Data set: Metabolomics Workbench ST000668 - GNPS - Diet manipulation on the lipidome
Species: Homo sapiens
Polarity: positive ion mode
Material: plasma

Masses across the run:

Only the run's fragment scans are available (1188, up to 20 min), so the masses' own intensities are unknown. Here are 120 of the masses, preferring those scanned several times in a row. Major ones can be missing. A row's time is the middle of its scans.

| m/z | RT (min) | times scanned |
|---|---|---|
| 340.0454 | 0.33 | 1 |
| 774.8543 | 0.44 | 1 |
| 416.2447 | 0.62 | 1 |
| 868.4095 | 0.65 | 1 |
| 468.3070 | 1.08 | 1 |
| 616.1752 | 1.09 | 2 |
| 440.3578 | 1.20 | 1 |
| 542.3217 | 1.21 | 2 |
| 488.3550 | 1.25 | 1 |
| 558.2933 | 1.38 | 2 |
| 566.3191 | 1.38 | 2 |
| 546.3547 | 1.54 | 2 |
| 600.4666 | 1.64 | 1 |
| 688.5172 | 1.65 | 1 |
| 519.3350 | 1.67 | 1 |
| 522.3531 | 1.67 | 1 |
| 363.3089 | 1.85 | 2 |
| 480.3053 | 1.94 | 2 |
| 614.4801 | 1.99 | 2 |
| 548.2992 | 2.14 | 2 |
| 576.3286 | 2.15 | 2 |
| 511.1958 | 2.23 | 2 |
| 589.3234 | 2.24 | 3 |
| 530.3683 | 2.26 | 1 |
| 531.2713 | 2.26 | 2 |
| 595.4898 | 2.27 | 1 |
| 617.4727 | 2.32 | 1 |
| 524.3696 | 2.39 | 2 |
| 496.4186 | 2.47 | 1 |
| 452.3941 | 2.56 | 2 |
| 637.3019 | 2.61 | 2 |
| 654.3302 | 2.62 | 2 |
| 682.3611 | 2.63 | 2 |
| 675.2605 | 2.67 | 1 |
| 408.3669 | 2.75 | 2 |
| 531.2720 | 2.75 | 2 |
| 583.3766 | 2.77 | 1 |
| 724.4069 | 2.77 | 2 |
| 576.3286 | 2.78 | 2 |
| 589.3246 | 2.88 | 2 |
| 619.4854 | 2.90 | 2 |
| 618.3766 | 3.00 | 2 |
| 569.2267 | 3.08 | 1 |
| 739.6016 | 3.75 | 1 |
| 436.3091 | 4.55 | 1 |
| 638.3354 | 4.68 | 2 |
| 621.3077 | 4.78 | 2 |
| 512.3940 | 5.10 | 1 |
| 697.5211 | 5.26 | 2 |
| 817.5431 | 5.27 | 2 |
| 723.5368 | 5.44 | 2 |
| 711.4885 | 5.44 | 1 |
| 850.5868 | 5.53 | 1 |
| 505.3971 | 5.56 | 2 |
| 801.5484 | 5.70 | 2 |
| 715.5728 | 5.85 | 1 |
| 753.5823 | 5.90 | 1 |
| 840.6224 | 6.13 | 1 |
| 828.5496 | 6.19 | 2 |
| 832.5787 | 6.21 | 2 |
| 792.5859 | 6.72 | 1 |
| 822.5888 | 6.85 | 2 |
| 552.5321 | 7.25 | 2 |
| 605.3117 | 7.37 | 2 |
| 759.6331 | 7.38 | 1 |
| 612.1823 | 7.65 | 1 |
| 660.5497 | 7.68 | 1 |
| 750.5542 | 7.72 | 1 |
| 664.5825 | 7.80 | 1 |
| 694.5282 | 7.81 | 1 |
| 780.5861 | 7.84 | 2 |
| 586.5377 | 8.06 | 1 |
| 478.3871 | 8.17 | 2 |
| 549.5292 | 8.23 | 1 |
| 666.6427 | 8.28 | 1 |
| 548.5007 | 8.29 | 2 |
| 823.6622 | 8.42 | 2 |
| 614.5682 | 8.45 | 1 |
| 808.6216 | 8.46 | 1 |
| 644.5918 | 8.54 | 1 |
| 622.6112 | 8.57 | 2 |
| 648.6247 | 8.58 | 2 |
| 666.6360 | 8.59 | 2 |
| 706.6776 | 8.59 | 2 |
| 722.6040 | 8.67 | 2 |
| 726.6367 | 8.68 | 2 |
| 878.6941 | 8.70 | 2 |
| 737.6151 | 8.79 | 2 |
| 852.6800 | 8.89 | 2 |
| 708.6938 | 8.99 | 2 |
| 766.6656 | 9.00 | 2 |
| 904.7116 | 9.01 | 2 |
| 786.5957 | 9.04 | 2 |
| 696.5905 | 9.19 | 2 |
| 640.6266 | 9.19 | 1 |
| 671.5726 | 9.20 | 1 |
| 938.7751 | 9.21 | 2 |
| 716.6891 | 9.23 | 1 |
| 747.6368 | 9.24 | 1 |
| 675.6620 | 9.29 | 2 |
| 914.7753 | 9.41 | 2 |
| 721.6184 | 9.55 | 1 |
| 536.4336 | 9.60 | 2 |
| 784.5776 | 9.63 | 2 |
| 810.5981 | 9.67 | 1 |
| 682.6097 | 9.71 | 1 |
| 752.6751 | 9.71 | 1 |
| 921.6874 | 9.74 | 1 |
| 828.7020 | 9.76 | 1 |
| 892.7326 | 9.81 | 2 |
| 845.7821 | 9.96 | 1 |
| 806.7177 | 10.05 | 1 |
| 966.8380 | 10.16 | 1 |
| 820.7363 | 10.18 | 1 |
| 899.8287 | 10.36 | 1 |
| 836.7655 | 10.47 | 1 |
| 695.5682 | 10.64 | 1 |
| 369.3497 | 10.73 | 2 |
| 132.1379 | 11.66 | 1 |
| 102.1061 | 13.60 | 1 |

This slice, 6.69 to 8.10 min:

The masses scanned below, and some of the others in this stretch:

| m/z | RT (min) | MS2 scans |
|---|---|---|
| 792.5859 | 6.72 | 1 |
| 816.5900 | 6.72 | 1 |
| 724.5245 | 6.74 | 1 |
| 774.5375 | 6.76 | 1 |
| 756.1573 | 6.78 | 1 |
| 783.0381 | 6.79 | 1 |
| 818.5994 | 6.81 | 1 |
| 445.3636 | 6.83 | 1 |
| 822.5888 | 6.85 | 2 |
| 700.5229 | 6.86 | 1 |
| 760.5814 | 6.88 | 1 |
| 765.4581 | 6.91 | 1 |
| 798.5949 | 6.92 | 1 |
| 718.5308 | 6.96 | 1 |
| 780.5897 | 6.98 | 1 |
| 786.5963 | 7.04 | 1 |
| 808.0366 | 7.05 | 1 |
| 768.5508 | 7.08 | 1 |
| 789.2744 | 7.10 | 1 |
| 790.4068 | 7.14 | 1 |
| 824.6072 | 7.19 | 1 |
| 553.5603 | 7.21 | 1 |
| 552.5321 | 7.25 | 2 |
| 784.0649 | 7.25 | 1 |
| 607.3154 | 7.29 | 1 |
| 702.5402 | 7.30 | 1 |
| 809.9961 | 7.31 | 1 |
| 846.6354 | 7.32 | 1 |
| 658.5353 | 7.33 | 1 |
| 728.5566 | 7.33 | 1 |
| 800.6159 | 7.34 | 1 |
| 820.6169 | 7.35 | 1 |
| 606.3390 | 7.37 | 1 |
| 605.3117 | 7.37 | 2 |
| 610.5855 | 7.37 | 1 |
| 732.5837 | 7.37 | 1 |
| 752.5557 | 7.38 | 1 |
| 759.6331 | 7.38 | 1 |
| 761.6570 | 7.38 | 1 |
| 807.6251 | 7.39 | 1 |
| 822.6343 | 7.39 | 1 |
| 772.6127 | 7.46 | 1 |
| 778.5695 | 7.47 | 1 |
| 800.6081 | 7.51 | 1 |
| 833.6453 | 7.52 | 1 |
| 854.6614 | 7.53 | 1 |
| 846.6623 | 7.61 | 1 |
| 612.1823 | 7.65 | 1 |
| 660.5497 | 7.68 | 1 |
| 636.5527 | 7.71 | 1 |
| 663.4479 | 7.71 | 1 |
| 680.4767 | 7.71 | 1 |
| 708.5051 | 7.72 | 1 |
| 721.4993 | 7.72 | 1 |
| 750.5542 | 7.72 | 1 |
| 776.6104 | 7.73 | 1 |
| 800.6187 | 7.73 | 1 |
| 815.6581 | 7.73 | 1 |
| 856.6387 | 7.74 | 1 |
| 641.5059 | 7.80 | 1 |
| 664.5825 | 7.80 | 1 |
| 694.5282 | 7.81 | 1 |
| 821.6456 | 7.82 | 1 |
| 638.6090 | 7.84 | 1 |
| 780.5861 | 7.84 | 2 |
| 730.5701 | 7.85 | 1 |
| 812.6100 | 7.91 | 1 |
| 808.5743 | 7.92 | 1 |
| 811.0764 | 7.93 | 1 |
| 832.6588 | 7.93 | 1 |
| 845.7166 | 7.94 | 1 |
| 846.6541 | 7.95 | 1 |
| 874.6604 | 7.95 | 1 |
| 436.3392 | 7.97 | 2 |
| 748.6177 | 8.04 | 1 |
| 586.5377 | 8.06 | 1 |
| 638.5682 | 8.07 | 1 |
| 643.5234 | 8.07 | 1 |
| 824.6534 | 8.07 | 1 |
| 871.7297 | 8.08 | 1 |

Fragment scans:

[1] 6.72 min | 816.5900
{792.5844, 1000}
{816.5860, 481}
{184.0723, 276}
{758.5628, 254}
Ion formula probably C48H83NO7P+. This scan alone may not settle the call.

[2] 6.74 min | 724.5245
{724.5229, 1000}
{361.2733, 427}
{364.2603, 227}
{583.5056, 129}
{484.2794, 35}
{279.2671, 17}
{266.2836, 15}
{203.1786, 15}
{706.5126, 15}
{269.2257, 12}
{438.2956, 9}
Tentatively the lipid PE O-36:5 (C41H74NO7P, [M+H]+).
Annotated peaks:
  m/z 361.2733 C23H37O3+
  m/z 484.2794 C25H43NO6P+
  m/z 583.5056 C39H67O3+
  m/z 724.5229 precursor

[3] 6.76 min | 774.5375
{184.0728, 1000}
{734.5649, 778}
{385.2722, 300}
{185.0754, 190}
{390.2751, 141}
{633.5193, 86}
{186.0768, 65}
Ion formula C45H77NO7P+; adduct and structure open. Class: Glycerophospholipids.
Annotated peaks:
  m/z 184.0728 C5H15NO4P+
  m/z 390.2751 C20H41NO4P+

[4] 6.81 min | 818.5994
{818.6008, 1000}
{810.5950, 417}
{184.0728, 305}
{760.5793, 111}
Ion formula probably C48H85NO7P+. This scan alone may not settle the call.

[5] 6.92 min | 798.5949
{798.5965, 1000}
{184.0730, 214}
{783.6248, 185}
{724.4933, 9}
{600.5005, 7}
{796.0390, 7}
Ion formula probably C45H85NO8P+. Class: Glycerophospholipids.
Annotated peaks:
  m/z 184.0730 C5H15NO4P+
  m/z 798.5965 precursor

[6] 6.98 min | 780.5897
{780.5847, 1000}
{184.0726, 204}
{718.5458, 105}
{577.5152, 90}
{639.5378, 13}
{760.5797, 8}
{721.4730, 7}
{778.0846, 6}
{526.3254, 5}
Ion formula probably C45H83NO7P+.
Annotated peaks:
  m/z 184.0726 C5H15NO4P+
  m/z 577.5152 C37H69O4+
  m/z 639.5378 C42H71O4+
  m/z 780.5847 precursor

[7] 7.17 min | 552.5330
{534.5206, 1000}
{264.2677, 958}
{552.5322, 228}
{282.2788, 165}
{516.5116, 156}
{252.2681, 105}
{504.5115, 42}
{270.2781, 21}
[M+H]+ of Cer 18:1;O2/17:0, C35H69NO3 (rule-based lipid annotation).
Annotated peaks:
  m/z 252.2681 C17H34N+
  m/z 264.2677 C18H34N+
  m/z 282.2788 C18H36NO+
  m/z 504.5115 C34H66NO+ (loss of CH4O2)
  m/z 516.5116 C35H66NO+ (loss of 2 H2O)
  m/z 534.5206 C35H68NO2+ (loss of H2O)
  m/z 552.5322 precursor

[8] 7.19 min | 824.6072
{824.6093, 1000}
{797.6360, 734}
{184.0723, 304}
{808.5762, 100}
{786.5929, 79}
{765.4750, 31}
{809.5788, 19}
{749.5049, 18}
Ion formula probably C47H87NO8P+. This scan alone may not settle the call.

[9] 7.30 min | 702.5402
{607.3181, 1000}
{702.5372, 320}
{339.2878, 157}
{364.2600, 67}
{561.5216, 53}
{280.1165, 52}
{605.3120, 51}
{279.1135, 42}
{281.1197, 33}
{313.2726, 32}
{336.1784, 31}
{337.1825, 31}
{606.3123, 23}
Ion formula probably C39H77NO7P+. Much of the strong signal is not assigned to this ion.

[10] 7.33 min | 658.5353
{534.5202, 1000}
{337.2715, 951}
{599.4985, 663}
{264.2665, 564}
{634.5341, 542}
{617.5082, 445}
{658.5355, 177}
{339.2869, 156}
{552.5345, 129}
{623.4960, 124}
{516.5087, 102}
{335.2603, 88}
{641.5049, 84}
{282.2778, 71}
Ion formula C41H72NO5+; adduct and structure open. Class: Glycerolipids.
Annotated peaks:
  m/z 264.2665 C18H34N+
  m/z 282.2778 C18H36NO+
  m/z 337.2715 C21H37O3+
  m/z 339.2869 C21H39O3+
  m/z 534.5202 C35H68NO2+
  m/z 599.4985 C39H67O4+ (loss of C2H5NO)
  m/z 617.5082 C39H69O5+ (loss of C2H3N)
  m/z 658.5355 precursor

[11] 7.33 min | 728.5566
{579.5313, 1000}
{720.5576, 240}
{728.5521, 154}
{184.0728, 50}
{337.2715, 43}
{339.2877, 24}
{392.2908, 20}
Ion formula C41H79NO7P+; adduct and structure open. Class: Glycerophospholipids. This scan alone may not settle the call.
Annotated peaks:
  m/z 184.0728 C5H15NO4P+
  m/z 337.2715 C21H37O3+
  m/z 579.5313 C37H71O4+
  m/z 728.5521 precursor

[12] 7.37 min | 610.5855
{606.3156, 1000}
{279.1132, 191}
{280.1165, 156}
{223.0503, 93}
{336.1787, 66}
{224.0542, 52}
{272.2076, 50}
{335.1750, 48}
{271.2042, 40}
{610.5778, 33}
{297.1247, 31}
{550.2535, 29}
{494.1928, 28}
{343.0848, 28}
Likely inorganic or metal-containing ion. This scan alone may not settle the call.

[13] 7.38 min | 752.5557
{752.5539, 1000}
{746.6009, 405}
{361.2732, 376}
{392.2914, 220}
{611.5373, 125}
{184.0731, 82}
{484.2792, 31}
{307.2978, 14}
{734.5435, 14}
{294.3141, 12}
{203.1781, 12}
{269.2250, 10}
Ion formula C43H79NO7P+; adduct and structure open. Class: Glycerophospholipids.
Annotated peaks:
  m/z 184.0731 C5H15NO4P+
  m/z 361.2732 C23H37O3+
  m/z 484.2792 C25H43NO6P+
  m/z 611.5373 C41H71O3+
  m/z 752.5539 precursor

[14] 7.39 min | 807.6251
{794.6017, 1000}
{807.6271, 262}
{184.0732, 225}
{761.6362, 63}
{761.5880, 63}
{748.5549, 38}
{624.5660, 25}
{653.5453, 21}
Ion formula probably C45H89N2NaO6P+. This scan alone may not settle the call. Much of the strong signal is not assigned to this ion.

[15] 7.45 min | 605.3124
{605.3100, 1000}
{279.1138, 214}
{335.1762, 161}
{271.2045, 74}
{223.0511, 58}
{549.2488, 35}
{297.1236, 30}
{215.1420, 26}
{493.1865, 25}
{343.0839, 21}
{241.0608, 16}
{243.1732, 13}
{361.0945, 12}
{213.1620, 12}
[M+H]+ of Bis (2,4-di-tert-butylphenyl) pentaerythritol diphosphite (C33H50O6P2); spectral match. CC(C)(C)c1ccc(OP2OCC3(CO2)COP(Oc2ccc(C(C)(C)C)cc2C(C)(C)C)OC3)c(C(C)(C)C)c1.
Annotated peaks:
  m/z 213.1620 C16H21+
  m/z 215.1420 C15H19O+
  m/z 223.0511 C11H12O3P+
  m/z 243.1732 C17H23O+
  m/z 271.2045 C19H27O+
  m/z 279.1138 C15H20O3P+
  m/z 605.3100 precursor

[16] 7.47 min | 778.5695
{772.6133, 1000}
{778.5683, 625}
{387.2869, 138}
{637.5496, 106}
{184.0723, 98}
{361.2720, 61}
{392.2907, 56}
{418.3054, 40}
Ion formula probably C45H81NO7P+. Much of the strong signal is not assigned to this ion.

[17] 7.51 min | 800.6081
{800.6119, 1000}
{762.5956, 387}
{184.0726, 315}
Ion formula probably C45H87NO8P+.
Annotated peaks:
  m/z 184.0726 C5H15NO4P+
  m/z 762.5956 C42H85NO8P+ (loss of C3H2)
  m/z 800.6119 precursor

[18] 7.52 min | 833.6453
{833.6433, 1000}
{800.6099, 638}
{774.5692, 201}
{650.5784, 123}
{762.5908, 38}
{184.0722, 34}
[M+Na]+ of SM 42:3;O2, C47H91N2O6P.

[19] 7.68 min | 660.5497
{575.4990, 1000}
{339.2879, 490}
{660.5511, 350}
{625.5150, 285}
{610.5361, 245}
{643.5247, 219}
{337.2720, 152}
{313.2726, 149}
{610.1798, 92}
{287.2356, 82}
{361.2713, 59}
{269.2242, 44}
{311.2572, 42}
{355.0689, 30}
Ion formula probably C41H74NO5+. Class: Glycerolipids.
Annotated peaks:
  m/z 269.2242 C20H29+
  m/z 287.2356 C20H31O+
  m/z 311.2572 C19H35O3+
  m/z 313.2726 C19H37O3+
  m/z 337.2720 C21H37O3+
  m/z 339.2879 C21H39O3+
  m/z 361.2713 C23H37O3+
  m/z 575.4990 C37H67O4+ (loss of C4H7NO)
  m/z 610.5361 C37H72NO5+ (loss of C4H2)
  m/z 625.5150 C41H69O4+ (loss of H2O + NH3)
  m/z 643.5247 C41H71O5+ (loss of NH3)
  m/z 660.5511 precursor

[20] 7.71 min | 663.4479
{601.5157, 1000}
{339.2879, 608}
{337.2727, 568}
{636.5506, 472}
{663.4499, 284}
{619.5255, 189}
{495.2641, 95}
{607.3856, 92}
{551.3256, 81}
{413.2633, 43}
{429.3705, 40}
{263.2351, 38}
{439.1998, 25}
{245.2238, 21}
Ion C42H64O4P+, likely [M+H]+ of C42H63O4P; structure open. Much of the strong signal is not assigned to this ion.

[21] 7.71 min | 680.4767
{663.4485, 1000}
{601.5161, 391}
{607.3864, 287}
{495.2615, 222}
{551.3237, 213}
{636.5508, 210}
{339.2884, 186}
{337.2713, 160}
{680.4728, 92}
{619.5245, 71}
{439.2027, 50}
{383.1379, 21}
Comes out with scan 20, and the two masses fit one molecule, C42H63O4P, as [M+H]+ there and [M+NH4]+ here. Tentatively Tris(2,4-di-tert-butylphenyl)phosphate, CC(C)(C)c1ccc(OP(=O)(Oc2ccc(C(C)(C)C)cc2C(C)(C)C)Oc2ccc(C(C)(C)C)cc2C(C)(C)C)c(C(C)(C)C)c1 (C42H63O4P, [M+NH4]+). Class: Organic phosphoric acids and derivatives.
Structure candidates for C42H63O4P [M+NH4]+, most likely first:
  Tris(2,4-di-tert-butylphenyl)phosphate, CC(C)(C)c1ccc(OP(=O)(Oc2ccc(C(C)(C)C)cc2C(C)(C)C)Oc2ccc(C(C)(C)C)cc2C(C)(C)C)c(C(C)(C)C)c1, p=0.69
  tris(3,5-ditert-butylphenyl) phosphate, CC(C)(C)c1cc(OP(=O)(Oc2cc(C(C)(C)C)cc(C(C)(C)C)c2)Oc2cc(C(C)(C)C)cc(C(C)(C)C)c2)cc(C(C)(C)C)c1, p=0.04
  other, p=0.27
Annotated peaks:
  m/z 439.2027 C26H32O4P+
  m/z 495.2615 C30H40O4P+
  m/z 551.3237 C34H48O4P+
  m/z 607.3864 C38H56O4P+ (loss of C4H11N)
  m/z 663.4485 C42H64O4P+ (loss of NH3)
  m/z 680.4728 precursor

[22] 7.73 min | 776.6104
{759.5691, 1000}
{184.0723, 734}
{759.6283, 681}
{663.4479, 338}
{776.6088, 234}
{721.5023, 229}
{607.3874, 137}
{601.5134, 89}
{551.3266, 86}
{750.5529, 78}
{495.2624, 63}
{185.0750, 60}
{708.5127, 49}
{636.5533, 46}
phosphatidylcholine; PC 35:0; C43H86NO8P; [M+H]+.
Annotated peaks:
  m/z 184.0723 C5H15NO4P+
  m/z 636.5533 C39H74NO5+
  m/z 776.6088 precursor

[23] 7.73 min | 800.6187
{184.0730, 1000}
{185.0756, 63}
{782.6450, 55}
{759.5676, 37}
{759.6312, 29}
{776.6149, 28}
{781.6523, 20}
Ion formula probably C45H87NO8P+. This scan alone may not settle the call.
Annotated peaks:
  m/z 184.0730 C5H15NO4P+

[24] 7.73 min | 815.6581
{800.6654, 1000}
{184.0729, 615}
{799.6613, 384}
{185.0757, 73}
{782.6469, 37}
Ion formula probably C46H92N2O7P+.

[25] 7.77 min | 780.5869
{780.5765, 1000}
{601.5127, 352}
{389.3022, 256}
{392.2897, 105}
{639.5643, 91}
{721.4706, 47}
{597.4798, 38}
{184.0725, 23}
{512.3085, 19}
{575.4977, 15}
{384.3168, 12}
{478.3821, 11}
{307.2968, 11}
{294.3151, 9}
Ion formula C45H83NO7P+; adduct and structure open. Class: Glycerophospholipids.
Annotated peaks:
  m/z 184.0725 C5H15NO4P+
  m/z 389.3022 C25H41O3+
  m/z 392.2897 C20H43NO4P+
  m/z 597.4798 C32H70O7P+

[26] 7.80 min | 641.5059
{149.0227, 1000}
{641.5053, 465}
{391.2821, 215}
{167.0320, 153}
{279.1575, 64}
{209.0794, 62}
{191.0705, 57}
Ion C39H70NaO5+, likely [M+Na]+ of C39H70O5; structure open. Class: Glycerolipids. This scan alone may not settle the call.
Annotated peaks:
  m/z 149.0227 C8H5O3+
  m/z 167.0320 C6H8NaO4+
  m/z 191.0705 C11H11O3+
  m/z 641.5053 precursor

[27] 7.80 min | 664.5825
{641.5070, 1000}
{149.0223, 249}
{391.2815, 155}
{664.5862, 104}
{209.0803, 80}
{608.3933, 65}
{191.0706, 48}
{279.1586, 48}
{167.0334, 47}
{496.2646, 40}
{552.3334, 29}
Ion formula probably C41H78NO5+. This scan alone may not settle the call. Much of the strong signal is not assigned to this ion.

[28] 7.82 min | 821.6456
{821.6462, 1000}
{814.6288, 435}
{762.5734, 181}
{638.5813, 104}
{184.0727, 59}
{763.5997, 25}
Ion formula probably C46H91N2NaO6P+. This scan alone may not settle the call.

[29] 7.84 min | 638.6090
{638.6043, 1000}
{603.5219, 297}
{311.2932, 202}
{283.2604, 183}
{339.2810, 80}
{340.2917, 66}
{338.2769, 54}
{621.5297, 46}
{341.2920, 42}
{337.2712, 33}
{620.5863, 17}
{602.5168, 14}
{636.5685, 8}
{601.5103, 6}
Ion formula probably C40H80NO4+. This scan alone may not settle the call.

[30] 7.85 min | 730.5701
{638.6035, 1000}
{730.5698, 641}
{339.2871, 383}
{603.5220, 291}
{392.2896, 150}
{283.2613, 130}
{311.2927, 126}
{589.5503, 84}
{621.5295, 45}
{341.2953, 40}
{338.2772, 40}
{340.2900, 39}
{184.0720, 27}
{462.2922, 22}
Tentatively the lipid PE O-36:2 (C41H80NO7P, [M+H]+).
Annotated peaks:
  m/z 283.2613 C18H35O2+
  m/z 311.2927 C20H39O2+
  m/z 339.2871 C21H39O3+
  m/z 392.2896 C20H43NO4P+
  m/z 589.5503 C39H73O3+
  m/z 730.5698 precursor

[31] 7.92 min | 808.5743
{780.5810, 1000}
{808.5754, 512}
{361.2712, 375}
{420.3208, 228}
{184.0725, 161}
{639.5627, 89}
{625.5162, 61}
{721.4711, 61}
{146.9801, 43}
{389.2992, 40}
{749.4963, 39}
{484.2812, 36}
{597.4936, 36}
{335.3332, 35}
Tentatively the lipid PC 36:2 (C44H84NO8P, [M+Na]+). This scan alone may not settle the call.
Annotated peaks:
  m/z 389.2992 C23H42NaO3+
  m/z 721.4711 C39H71NaO8P+ (loss of C5H13N)
  m/z 780.5810 C43H84NNaO7P+ (loss of CO)
  m/z 808.5754 precursor

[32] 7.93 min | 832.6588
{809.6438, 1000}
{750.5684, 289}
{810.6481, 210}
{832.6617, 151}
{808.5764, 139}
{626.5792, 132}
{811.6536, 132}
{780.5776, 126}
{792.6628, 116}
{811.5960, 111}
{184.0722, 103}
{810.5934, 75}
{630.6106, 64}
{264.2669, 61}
Ion formula probably C48H91NNaO8+. Another ion of the same compound would help confirm this. Much of the strong signal is not assigned to this ion.

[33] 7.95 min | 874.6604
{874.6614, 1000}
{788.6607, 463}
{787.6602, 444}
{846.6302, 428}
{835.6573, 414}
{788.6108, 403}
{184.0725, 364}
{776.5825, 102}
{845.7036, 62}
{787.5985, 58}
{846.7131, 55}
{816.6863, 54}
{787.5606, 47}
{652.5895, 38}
Level 3: PC O-44:7 | C52H92NO7P | [M+H]+.
Annotated peaks:
  m/z 184.0725 C5H15NO4P+
  m/z 776.5825 C50H81O4P+•
  m/z 787.5606 C47H80O7P+ (loss of C5H13N)
  m/z 787.5985 C48H84O6P+ (loss of C4H9NO)
  m/z 788.6108 C51H83NO3P+
  m/z 788.6607 C49H91NO4P+ (loss of C3H2O3)
  m/z 835.6573 C50H92O7P+ (loss of C2HN)
  m/z 846.6302 C50H89NO7P+ (loss of C2H4)
  m/z 874.6614 precursor

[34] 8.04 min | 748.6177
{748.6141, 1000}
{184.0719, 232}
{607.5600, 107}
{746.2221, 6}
Likely the lipid PC O-34:0 (C42H86NO7P, [M+H]+).
Annotated peaks:
  m/z 184.0719 C5H15NO4P+
  m/z 748.6141 precursor

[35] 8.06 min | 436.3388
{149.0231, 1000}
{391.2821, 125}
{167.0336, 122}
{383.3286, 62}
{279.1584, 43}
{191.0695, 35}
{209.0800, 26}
Ion C26H46NO4+, likely [M+NH4]+ of C26H42O4; structure open. Class: Benzene and substituted derivatives. This scan alone may not settle the call.
Annotated peaks:
  m/z 149.0231 C8H5O3+
  m/z 167.0336 C8H7O4+
  m/z 279.1584 C16H23O4+
  m/z 391.2821 C24H39O4+ (loss of C2H7N)

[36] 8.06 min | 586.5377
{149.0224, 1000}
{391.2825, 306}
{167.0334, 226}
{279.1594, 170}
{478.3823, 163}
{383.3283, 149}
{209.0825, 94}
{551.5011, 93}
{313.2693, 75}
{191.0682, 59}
Ion formula C35H72NO5+; adduct and structure open.

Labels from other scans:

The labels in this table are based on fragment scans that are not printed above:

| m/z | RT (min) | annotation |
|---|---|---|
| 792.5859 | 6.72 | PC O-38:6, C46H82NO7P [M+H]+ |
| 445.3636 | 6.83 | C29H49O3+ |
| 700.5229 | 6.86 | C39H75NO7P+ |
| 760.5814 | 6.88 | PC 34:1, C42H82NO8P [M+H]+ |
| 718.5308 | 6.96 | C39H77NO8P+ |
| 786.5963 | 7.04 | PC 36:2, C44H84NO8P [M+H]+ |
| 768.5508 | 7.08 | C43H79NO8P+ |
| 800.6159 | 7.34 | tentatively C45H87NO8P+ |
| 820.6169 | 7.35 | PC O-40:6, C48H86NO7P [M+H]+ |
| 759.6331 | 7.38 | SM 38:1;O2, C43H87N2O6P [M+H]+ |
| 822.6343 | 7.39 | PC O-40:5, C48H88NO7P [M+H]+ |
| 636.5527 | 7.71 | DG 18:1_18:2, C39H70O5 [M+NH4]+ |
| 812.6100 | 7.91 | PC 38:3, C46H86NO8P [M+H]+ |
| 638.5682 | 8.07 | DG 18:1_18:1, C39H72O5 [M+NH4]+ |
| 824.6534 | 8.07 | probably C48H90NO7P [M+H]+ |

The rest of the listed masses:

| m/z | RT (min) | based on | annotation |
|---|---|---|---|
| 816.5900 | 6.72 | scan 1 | tentatively C48H83NO7P+ |
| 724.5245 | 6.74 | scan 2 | tentatively PE O-36:5, C41H74NO7P [M+H]+ |
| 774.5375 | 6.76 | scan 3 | C45H77NO7P+ |
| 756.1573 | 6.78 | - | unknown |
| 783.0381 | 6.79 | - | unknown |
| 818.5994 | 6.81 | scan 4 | tentatively C48H85NO7P+ |
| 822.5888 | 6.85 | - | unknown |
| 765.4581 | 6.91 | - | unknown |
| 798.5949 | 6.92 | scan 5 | tentatively C45H85NO8P+ |
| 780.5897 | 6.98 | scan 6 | tentatively C45H83NO7P+ |
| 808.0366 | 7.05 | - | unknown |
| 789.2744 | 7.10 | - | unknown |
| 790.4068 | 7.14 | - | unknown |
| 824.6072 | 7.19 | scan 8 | tentatively C47H87NO8P+ |
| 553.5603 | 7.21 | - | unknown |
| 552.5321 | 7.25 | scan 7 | Cer 18:1;O2/17:0, C35H69NO3 [M+H]+ |
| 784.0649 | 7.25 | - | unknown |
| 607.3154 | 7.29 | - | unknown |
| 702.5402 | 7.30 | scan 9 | tentatively C39H77NO7P+ (the spectrum may be mixed) |
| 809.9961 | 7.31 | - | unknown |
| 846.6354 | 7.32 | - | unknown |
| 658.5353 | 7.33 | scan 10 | C41H72NO5+ |
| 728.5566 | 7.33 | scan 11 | probably C41H79NO7P+ |
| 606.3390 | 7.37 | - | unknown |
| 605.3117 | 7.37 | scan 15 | putatively Bis (2,4-di-tert-butylphenyl) pentaerythritol diphosphite, C33H50O6P2 [M+H]+, usually a lab contaminant |
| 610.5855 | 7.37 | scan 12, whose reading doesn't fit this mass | unknown |
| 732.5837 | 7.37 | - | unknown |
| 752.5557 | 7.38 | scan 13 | C43H79NO7P+ |
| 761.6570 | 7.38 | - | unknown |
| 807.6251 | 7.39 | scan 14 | tentatively C45H89N2NaO6P+ (the spectrum may be mixed) |
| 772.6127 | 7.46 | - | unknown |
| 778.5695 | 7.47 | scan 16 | tentatively C45H81NO7P+ (the spectrum may be mixed) |
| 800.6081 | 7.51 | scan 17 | tentatively C45H87NO8P+ |
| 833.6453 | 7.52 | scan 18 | SM 42:3;O2, C47H91N2O6P [M+Na]+ |
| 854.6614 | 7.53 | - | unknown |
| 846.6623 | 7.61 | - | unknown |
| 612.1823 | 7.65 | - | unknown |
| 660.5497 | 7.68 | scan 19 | tentatively C41H74NO5+ |
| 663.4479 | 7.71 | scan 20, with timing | probably [M+H]+ of the molecule that gives 680.4767 (tentatively Tris(2,4-di-tert-butylphenyl)phosphate), usually a lab contaminant |
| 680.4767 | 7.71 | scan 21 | tentatively Tris(2,4-di-tert-butylphenyl)phosphate, C42H63O4P [M+NH4]+, usually a lab contaminant |
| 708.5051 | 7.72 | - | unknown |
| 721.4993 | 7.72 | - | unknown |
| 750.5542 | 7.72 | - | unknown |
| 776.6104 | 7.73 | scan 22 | PC 35:0, C43H86NO8P [M+H]+ |
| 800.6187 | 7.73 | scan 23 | tentatively C45H87NO8P+ |
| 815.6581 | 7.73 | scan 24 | tentatively C46H92N2O7P+ |
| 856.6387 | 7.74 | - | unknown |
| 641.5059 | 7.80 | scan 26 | probably C39H70O5 [M+Na]+ |
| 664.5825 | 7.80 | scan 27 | tentatively C41H78NO5+ (the spectrum may be mixed) |
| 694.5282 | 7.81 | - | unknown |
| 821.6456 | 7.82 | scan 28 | tentatively C46H91N2NaO6P+ |
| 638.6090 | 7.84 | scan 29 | tentatively C40H80NO4+ |
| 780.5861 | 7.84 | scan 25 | C45H83NO7P+ |
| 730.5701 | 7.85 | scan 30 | tentatively PE O-36:2, C41H80NO7P [M+H]+ |
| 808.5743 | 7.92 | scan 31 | tentatively PC 36:2, C44H84NO8P [M+Na]+ |
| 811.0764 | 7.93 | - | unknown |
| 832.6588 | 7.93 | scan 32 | tentatively C48H91NNaO8+ (the spectrum may be mixed) |
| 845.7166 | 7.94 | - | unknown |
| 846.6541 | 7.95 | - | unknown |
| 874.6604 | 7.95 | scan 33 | PC O-44:7, C52H92NO7P [M+H]+ |
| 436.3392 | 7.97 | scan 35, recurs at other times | probably C26H42O4 [M+NH4]+ (perhaps background, or a peak's tail) |
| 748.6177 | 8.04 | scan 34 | likely PC O-34:0, C42H86NO7P [M+H]+ |
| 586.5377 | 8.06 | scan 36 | probably C35H72NO5+ |
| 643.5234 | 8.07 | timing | probably [M+Na]+ of the molecule that gives 638.5682 (DG 18:1_18:1) |
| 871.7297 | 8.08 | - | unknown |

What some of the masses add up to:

- At 7.71 min, 2 masses probably come from one molecule, tentatively Tris(2,4-di-tert-butylphenyl)phosphate (C42H63O4P), usually a lab contaminant: 680.4767 [M+NH4]+ and 663.4479 [M+H]+.
- At 8.07 min, 2 masses probably come from one molecule, DG 18:1_18:1 (C39H72O5): 638.5682 [M+NH4]+ and 643.5234 [M+Na]+.